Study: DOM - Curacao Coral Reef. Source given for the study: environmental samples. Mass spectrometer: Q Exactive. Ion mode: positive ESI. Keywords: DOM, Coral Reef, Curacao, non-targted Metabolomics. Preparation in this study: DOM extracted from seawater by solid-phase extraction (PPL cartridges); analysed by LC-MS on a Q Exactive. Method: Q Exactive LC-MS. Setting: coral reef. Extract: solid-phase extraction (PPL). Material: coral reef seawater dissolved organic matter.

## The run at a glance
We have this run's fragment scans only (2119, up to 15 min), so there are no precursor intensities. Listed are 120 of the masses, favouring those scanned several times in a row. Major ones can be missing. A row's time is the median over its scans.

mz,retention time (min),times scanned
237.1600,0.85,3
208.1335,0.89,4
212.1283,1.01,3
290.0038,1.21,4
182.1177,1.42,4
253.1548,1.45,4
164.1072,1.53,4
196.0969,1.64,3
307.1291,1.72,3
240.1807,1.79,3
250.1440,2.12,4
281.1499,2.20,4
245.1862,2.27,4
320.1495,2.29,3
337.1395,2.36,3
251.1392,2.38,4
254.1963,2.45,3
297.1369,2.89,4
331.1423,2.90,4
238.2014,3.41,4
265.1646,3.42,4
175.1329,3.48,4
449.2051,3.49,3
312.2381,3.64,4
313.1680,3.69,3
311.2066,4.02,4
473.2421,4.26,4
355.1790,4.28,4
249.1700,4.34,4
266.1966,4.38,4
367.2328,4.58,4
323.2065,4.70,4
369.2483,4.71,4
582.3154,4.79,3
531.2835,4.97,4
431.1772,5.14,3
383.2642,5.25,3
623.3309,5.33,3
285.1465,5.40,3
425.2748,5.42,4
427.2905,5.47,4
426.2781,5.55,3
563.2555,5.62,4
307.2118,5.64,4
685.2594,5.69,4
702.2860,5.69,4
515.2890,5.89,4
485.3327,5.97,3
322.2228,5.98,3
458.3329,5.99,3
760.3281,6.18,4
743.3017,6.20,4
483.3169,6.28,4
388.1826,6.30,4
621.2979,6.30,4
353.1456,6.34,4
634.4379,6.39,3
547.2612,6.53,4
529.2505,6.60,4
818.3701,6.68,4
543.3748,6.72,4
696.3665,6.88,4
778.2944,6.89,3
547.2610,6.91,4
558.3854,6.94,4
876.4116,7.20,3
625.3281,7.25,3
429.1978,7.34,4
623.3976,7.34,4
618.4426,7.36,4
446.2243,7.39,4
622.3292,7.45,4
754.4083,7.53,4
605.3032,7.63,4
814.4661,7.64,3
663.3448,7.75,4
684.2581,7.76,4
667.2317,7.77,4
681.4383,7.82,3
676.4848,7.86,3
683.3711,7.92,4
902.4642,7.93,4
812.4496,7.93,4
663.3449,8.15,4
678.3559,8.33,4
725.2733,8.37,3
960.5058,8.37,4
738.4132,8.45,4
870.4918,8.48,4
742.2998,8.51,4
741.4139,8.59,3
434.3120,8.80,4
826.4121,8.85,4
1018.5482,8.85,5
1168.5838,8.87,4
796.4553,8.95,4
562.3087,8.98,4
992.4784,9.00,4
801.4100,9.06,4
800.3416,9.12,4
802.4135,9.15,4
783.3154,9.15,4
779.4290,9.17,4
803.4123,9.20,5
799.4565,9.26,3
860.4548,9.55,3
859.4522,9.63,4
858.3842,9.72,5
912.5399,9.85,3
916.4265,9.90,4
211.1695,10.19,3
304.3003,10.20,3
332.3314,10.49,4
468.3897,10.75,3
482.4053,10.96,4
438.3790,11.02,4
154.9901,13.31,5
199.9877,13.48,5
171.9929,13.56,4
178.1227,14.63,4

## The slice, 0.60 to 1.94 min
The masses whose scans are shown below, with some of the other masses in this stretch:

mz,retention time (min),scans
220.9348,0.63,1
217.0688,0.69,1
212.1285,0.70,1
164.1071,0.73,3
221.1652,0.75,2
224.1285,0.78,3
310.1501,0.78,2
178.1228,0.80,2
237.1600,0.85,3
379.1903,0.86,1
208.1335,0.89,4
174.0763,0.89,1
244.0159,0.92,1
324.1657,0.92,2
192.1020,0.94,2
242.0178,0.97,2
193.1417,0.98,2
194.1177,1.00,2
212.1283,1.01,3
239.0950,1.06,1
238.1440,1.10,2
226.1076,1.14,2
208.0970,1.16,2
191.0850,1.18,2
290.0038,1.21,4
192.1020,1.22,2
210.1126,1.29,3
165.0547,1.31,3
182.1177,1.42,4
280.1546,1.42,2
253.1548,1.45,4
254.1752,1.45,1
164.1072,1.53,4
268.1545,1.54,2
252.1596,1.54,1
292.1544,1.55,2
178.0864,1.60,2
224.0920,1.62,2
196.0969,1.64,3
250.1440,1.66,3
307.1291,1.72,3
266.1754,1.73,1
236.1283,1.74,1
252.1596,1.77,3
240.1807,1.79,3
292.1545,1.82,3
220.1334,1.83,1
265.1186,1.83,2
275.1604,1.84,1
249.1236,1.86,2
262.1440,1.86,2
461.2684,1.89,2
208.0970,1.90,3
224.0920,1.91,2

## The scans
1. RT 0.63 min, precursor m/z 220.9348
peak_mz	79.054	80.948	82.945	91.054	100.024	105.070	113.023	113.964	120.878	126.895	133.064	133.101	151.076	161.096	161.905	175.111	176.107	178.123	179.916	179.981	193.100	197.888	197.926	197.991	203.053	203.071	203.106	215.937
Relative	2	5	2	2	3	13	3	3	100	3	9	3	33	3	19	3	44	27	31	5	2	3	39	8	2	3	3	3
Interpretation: No confident match or formula.

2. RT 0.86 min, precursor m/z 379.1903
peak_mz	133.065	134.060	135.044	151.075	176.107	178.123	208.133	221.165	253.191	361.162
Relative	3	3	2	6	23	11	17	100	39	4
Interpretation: Formula candidates: C16H31N2O6S+ 0.54. Top candidate: [M+H]+ of C16H30N2O6S. Assuming C16H31N2O6S+: assigned product ions: 253.191 C14H25N2O2+, 221.165 C13H21N2O+, 208.133 C12H18NO2+, 178.123 C11H16NO+, 176.107 C11H14NO+, 151.075 C9H11O2+.

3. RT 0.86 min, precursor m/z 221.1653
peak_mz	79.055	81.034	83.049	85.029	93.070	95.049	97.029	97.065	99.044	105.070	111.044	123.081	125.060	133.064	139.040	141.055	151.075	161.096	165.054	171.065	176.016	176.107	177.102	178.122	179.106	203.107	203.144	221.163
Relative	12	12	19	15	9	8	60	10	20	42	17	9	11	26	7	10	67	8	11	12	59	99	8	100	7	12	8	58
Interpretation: Mass differences fit C2H7N to 176.107. By mass alone: 105.070 C8H9+, 97.065 C6H9O+, 95.049 C6H7O+, 93.070 C7H9+, 83.049 C5H7O+, 81.034 C5H5O+, 79.055 C6H7+.

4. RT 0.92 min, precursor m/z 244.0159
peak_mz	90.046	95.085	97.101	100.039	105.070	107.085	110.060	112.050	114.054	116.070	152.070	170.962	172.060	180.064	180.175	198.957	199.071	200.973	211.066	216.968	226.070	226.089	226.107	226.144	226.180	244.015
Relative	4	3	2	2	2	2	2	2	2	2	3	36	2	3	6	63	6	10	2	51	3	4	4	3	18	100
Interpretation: Likely inorganic or metal-containing ion. Estimated probability 0.80.

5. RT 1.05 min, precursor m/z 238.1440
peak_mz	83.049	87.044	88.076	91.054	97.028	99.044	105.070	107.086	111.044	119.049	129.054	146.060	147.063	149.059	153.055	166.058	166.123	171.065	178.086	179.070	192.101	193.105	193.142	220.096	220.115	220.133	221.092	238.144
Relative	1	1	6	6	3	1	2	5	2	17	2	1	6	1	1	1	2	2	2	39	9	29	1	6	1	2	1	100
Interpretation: Best ion formula, uncertain: C13H20NO3+. Estimated probability 0.84.
Peak assignments:
238.144 precursor
220.133 C13H18NO2+ (loss of H2O)
192.101 C11H14NO2+ (loss of C2H6O)
179.070 C10H11O3+ (loss of C3H9N)
178.086 C10H12NO2+ (loss of C3H8O)
166.123 C10H16NO+ (loss of C3H4O2)
129.054 C6H9O3+
119.049 C8H7O+
111.044 C6H7O2+
107.086 C8H11+
105.070 C8H9+
97.028 C5H5O2+
91.054 C7H7+
88.076 C4H10NO+

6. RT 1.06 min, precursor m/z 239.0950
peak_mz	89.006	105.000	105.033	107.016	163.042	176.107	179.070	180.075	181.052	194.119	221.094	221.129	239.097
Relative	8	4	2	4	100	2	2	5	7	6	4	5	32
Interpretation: Best ion formula, uncertain: C9H19O5S+. Estimated probability 0.72.
Peak assignments:
239.097 precursor
181.052 C6H13O4S+ (loss of C3H6O)
163.042 C6H11O3S+ (loss of C3H8O2)
107.016 C3H7O2S+
105.000 C3H5O2S+
89.006 C3H5OS+

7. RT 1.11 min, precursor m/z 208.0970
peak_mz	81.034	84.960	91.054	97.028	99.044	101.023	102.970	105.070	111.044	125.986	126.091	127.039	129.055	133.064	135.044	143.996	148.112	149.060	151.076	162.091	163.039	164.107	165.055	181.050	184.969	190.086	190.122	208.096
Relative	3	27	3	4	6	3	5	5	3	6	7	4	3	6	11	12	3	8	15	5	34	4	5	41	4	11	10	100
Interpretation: Ion formula C11H14NO3+; adduct and structure open. Estimated probability 0.99.
Peak assignments:
208.096 precursor
190.086 C11H12NO2+ (loss of H2O)
165.055 C9H9O3+ (loss of C2H5N)
164.107 C10H14NO+ (loss of CO2)
163.039 C9H7O3+ (loss of C2H7N)
162.091 C10H12NO+ (loss of CH2O2)
151.076 C9H11O2+ (loss of C2H3NO)
149.060 C9H9O2+ (loss of C2H5NO)
135.044 C8H7O2+ (loss of C3H7NO)
133.064 C9H9O+ (loss of C2H5NO2)
129.055 C6H9O3+ (loss of C5H5N)
127.039 C6H7O3+ (loss of C5H7N)
126.091 C7H12NO+ (loss of C4H2O2)
111.044 C6H7O2+ (loss of C5H7NO)
105.070 C8H9+
101.023 C4H5O3+
99.044 C5H7O2+
97.028 C5H5O2+
91.054 C7H7+
81.034 C5H5O+

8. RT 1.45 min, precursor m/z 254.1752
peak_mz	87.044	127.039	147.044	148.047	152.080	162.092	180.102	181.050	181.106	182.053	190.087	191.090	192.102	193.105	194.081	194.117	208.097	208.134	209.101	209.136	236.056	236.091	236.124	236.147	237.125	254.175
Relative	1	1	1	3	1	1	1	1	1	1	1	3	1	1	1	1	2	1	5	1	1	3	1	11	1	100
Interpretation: Best ion formula, uncertain: C14H24NO3+. This scan alone may not settle the call.

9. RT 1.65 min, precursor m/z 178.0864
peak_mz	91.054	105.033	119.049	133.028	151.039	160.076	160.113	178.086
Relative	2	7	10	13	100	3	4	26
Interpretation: Best ion formula, uncertain: C10H12NO2+. Much of the strong signal is not assigned to this ion.

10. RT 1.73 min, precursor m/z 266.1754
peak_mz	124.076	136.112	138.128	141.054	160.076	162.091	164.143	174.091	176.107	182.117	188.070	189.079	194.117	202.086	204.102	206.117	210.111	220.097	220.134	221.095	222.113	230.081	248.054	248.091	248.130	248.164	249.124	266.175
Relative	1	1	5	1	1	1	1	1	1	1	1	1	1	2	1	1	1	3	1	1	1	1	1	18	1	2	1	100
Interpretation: Ion formula C15H24NO3+; adduct and structure open. This scan alone may not settle the call.

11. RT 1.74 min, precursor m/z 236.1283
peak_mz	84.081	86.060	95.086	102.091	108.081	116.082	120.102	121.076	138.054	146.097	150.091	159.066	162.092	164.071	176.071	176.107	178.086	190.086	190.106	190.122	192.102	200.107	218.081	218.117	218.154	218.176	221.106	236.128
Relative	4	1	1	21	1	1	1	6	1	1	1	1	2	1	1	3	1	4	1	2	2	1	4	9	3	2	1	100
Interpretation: Ion formula C13H18NO3+; adduct and structure open. Estimated probability 0.99.
Peak assignments:
236.128 precursor
218.117 C13H16NO2+ (loss of H2O)
200.107 C13H14NO+ (loss of 2 H2O)
192.102 C11H14NO2+ (loss of C2H4O)
190.122 C12H16NO+ (loss of CH2O2)
190.086 C11H12NO2+ (loss of C2H6O)
176.107 C11H14NO+ (loss of C2H4O2)
176.071 C10H10NO2+ (loss of C3H8O)
164.071 C9H10NO2+ (loss of C4H8O)
162.092 C10H12NO+ (loss of C3H6O2)
146.097 C10H12N+ (loss of C3H6O3)
120.102 C5H14NO2+
108.081 C7H10N+
102.091 C5H12NO+
86.060 C4H8NO+
84.081 C5H10N+

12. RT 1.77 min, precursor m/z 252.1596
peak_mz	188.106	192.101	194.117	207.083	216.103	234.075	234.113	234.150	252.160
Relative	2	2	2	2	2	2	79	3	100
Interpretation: Best ion formula, uncertain: C14H22NO3+. This scan alone may not settle the call.

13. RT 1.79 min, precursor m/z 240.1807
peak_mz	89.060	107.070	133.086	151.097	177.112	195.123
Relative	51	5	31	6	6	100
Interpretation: [M+NH4]+ of C10H22O5, probably 3,6,9,12-Tetraoxatetradecan-1-ol, CCOCCOCCOCCOCCO. Estimated probability 0.73. Likely class: Organooxygen compounds.
Peak assignments:
195.123 C8H19O5+ (loss of C2H7N)
177.112 C8H17O4+
151.097 C6H15O4+ (loss of C4H11NO)
107.070 C4H11O3+
89.060 C4H9O2+
Candidates for C10H22O5 [M+NH4]+, with the chance of each:
3,6,9,12-Tetraoxatetradecan-1-ol, CCOCCOCCOCCOCCO (73%)
not listed (27%)

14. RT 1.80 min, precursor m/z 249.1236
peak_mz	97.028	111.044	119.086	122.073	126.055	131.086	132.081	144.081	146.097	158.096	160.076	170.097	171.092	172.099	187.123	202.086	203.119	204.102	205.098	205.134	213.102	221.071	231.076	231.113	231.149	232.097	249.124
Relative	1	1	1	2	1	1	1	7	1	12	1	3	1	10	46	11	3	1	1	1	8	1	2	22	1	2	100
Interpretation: Ion C13H17N2O3+, likely [M+H]+ of C13H16N2O3; structure open. Estimated probability 0.90.
Peak assignments:
249.124 precursor
231.113 C13H15N2O2+ (loss of H2O)
213.102 C13H13N2O+ (loss of 2 H2O)
202.086 C12H12NO2+ (loss of CH5NO)
187.123 C12H15N2+ (loss of CH2O3)
172.099 C11H12N2+•
170.097 C12H12N+ (loss of CH5NO3)
158.096 C11H12N+ (loss of C2H5NO3)
144.081 C10H10N+

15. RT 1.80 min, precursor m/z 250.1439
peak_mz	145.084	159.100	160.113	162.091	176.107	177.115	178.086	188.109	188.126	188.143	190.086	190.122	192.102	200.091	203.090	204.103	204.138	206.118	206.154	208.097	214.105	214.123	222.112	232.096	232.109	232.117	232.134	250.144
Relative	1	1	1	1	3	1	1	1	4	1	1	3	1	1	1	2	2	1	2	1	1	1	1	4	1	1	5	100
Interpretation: Best ion formula, uncertain: C14H20NO3+. Estimated probability 0.76.
Peak assignments:
250.144 precursor
232.134 C14H18NO2+ (loss of H2O)
232.109 C14H16O3+•
222.112 C12H16NO3+ (loss of C2H4)
214.123 C14H16NO+ (loss of 2 H2O)
208.097 C11H14NO3+ (loss of C3H6)
206.154 C13H20NO+ (loss of CO2)
206.118 C12H16NO2+ (loss of C2H4O)
204.138 C13H18NO+ (loss of CH2O2)
204.103 C12H14NO2+ (loss of C2H6O)
192.102 C11H14NO2+ (loss of C3H6O)
190.122 C12H16NO+ (loss of C2H4O2)
190.086 C11H12NO2+ (loss of C3H8O)
188.143 C13H18N+ (loss of CH2O3)
178.086 C10H12NO2+ (loss of C4H8O)
177.115 C11H15NO+•
176.107 C11H14NO+ (loss of C3H6O2)
162.091 C10H12NO+ (loss of C4H8O2)
160.113 C11H14N+ (loss of C3H6O3)

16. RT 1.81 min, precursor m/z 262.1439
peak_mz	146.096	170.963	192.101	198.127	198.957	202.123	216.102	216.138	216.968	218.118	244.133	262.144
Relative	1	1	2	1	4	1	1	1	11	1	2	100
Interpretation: Best ion formula, uncertain: C15H20NO3+.

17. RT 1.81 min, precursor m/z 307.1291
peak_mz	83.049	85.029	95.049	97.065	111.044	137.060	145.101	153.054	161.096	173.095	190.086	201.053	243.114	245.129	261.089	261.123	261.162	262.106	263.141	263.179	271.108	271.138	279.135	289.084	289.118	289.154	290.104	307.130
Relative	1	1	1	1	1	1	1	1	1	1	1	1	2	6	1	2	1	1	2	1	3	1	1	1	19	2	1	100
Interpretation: Ion formula C15H19N2O5+; adduct and structure open. Estimated probability 1.00.
Peak assignments:
307.130 precursor
289.118 C15H17N2O4+ (loss of H2O)
271.108 C15H15N2O3+ (loss of 2 H2O)
261.123 C14H17N2O3+ (loss of CH2O2)
245.129 C14H17N2O2+ (loss of CH2O3)
243.114 C14H15N2O2+ (loss of CH2O2 + H2O)
190.086 C11H12NO2+
173.095 C12H13O+
161.096 C11H13O+
153.054 C8H9O3+
145.101 C11H13+
111.044 C6H7O2+
97.065 C6H9O+
95.049 C6H7O+
85.029 C4H5O2+
83.049 C5H7O+

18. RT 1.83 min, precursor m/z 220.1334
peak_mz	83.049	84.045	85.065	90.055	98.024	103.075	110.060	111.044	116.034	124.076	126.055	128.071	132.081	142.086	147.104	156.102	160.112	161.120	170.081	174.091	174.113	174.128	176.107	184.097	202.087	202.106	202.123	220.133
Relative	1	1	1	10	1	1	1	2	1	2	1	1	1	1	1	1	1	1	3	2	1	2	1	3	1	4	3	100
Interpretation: Ion C13H18NO2+, likely [M+H]+ of C13H17NO2; structure open. Estimated probability 0.78.
Peak assignments:
220.133 precursor
202.123 C13H16NO+ (loss of H2O)
176.107 C11H14NO+ (loss of C2H4O)
174.128 C12H16N+ (loss of CH2O2)
174.091 C11H12NO+ (loss of C2H6O)
160.112 C11H14N+ (loss of C2H4O2)
156.102 C8H14NO2+ (loss of C5H4)
142.086 C7H12NO2+ (loss of C6H6)
132.081 C9H10N+ (loss of C4H8O2)
128.071 C6H10NO2+ (loss of C7H8)
126.055 C6H8NO2+ (loss of C7H10)
124.076 C7H10NO+ (loss of C6H8O)
111.044 C6H7O2+
110.060 C6H8NO+
103.075 C5H11O2+
98.024 C4H4NO2+
90.055 C3H8NO2+
85.065 C5H9O+
84.045 C4H6NO+
83.049 C5H7O+

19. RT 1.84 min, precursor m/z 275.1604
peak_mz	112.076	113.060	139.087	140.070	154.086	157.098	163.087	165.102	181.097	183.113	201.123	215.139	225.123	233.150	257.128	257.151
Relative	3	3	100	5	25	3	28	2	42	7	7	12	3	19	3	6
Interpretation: Ion formula C12H23N2O5+; adduct and structure open. Estimated probability 0.95.
Peak assignments:
233.150 C10H21N2O4+ (loss of C2H2O)
215.139 C10H19N2O3+ (loss of C2H4O2)
201.123 C9H17N2O3+ (loss of C3H6O2)
183.113 C9H15N2O2+ (loss of C3H8O3)
181.097 C9H13N2O2+
163.087 C9H11N2O+
154.086 C8H12NO2+
140.070 C7H10NO2+
139.087 C7H11N2O+

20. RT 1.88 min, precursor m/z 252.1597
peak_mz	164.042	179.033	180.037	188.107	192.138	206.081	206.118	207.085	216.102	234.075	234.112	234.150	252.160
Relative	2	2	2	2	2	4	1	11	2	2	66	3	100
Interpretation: Ion formula C14H22NO3+; adduct and structure open. This ion alone may not settle the call.

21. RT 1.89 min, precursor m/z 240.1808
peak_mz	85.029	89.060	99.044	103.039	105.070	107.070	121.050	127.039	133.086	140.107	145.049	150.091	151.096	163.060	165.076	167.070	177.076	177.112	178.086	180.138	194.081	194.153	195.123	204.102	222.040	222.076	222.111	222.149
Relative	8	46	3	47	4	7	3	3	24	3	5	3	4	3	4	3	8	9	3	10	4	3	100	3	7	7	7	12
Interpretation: Ion C10H26NO5+, likely [M+NH4]+ of C10H22O5; structure open. Estimated probability 0.90. Likely class: Organooxygen compounds.
Peak assignments:
195.123 C8H19O5+ (loss of C2H7N)
177.112 C8H17O4+
107.070 C4H11O3+
103.039 C4H7O3+
89.060 C4H9O2+
85.029 C4H5O2+
Candidates for C10H22O5 [M+NH4]+, with the chance of each:
3,6,9,12-Tetraoxatetradecan-1-ol, CCOCCOCCOCCOCCO (43%)
not listed (57%)

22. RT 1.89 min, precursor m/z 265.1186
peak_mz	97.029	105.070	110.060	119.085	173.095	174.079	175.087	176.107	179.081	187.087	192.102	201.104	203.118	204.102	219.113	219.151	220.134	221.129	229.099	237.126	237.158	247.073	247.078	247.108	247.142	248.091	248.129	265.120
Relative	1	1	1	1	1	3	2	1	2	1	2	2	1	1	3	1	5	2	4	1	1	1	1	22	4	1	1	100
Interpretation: Ion formula C13H17N2O4+; adduct and structure open. Estimated probability 0.99.
Peak assignments:
265.120 precursor
248.091 C13H14NO4+ (loss of NH3)
247.108 C13H15N2O3+ (loss of H2O)
221.129 C12H17N2O2+ (loss of CO2)
219.113 C12H15N2O2+ (loss of CH2O2)
204.102 C12H14NO2+ (loss of CH3NO2)
203.118 C12H15N2O+ (loss of CH2O3)
192.102 C11H14NO2+ (loss of C2H3NO2)
187.087 C11H11N2O+ (loss of C2H6O3)
179.081 C9H11N2O2+ (loss of C4H6O2)
176.107 C11H14NO+ (loss of C2H3NO3)
175.087 C10H11N2O+ (loss of C3H6O3)
174.079 C10H10N2O+•
110.060 C6H8NO+
97.029 C5H5O2+

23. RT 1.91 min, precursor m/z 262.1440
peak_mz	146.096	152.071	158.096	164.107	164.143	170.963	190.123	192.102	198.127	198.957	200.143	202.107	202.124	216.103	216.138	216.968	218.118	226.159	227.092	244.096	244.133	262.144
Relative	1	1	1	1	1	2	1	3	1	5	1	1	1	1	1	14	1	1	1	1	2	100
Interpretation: Best ion formula, uncertain: C15H20NO3+.

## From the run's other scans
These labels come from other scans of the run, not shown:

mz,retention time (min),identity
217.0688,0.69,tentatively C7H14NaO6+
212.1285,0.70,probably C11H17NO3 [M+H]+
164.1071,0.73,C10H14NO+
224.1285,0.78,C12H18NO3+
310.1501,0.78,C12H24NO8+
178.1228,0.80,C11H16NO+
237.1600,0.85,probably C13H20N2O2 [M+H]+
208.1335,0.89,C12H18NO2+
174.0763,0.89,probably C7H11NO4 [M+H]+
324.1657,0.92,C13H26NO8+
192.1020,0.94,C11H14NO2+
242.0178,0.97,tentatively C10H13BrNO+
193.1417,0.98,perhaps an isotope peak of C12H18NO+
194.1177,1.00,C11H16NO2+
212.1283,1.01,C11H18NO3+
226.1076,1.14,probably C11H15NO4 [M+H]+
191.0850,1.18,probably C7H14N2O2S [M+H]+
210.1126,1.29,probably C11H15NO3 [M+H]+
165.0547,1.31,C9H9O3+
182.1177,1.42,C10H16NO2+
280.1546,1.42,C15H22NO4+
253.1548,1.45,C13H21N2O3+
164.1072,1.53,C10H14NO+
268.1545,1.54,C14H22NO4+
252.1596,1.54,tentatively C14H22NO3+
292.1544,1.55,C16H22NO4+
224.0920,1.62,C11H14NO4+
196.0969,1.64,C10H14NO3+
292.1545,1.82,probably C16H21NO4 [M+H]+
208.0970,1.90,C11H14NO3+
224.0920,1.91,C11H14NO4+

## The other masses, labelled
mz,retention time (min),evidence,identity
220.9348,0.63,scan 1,not assigned
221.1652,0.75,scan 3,not assigned
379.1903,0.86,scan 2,not assigned
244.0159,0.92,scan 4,probably an inorganic or metal-containing ion
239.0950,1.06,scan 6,tentatively C9H19O5S+
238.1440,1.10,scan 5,tentatively C13H20NO3+
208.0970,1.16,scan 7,C11H14NO3+
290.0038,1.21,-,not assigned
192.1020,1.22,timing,probably [M+H-H2O]+ of the molecule that gives 210.1126 (C11H15NO3)
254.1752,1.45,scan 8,tentatively C14H24NO3+
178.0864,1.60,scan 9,tentatively C10H12NO2+ (the spectrum may be mixed)
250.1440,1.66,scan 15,tentatively C14H20NO3+
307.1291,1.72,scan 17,C15H19N2O5+
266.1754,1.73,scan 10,probably C15H24NO3+
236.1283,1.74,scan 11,C13H18NO3+
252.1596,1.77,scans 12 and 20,tentatively C14H22NO3+
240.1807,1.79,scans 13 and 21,"likely 3,6,9,12-Tetraoxatetradecan-1-ol, C10H22O5 [M+NH4]+, usually a lab contaminant"
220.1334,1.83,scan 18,probably C13H17NO2 [M+H]+
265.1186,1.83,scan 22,C13H17N2O4+
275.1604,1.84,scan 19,C12H23N2O5+
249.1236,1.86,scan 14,probably C13H16N2O3 [M+H]+
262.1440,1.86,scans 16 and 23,tentatively C15H20NO3+
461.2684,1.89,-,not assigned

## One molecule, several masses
- At 1.29 min, 2 masses probably come from one molecule, C11H15NO3: 210.1126 [M+H]+ and 192.1020 [M+H-H2O]+.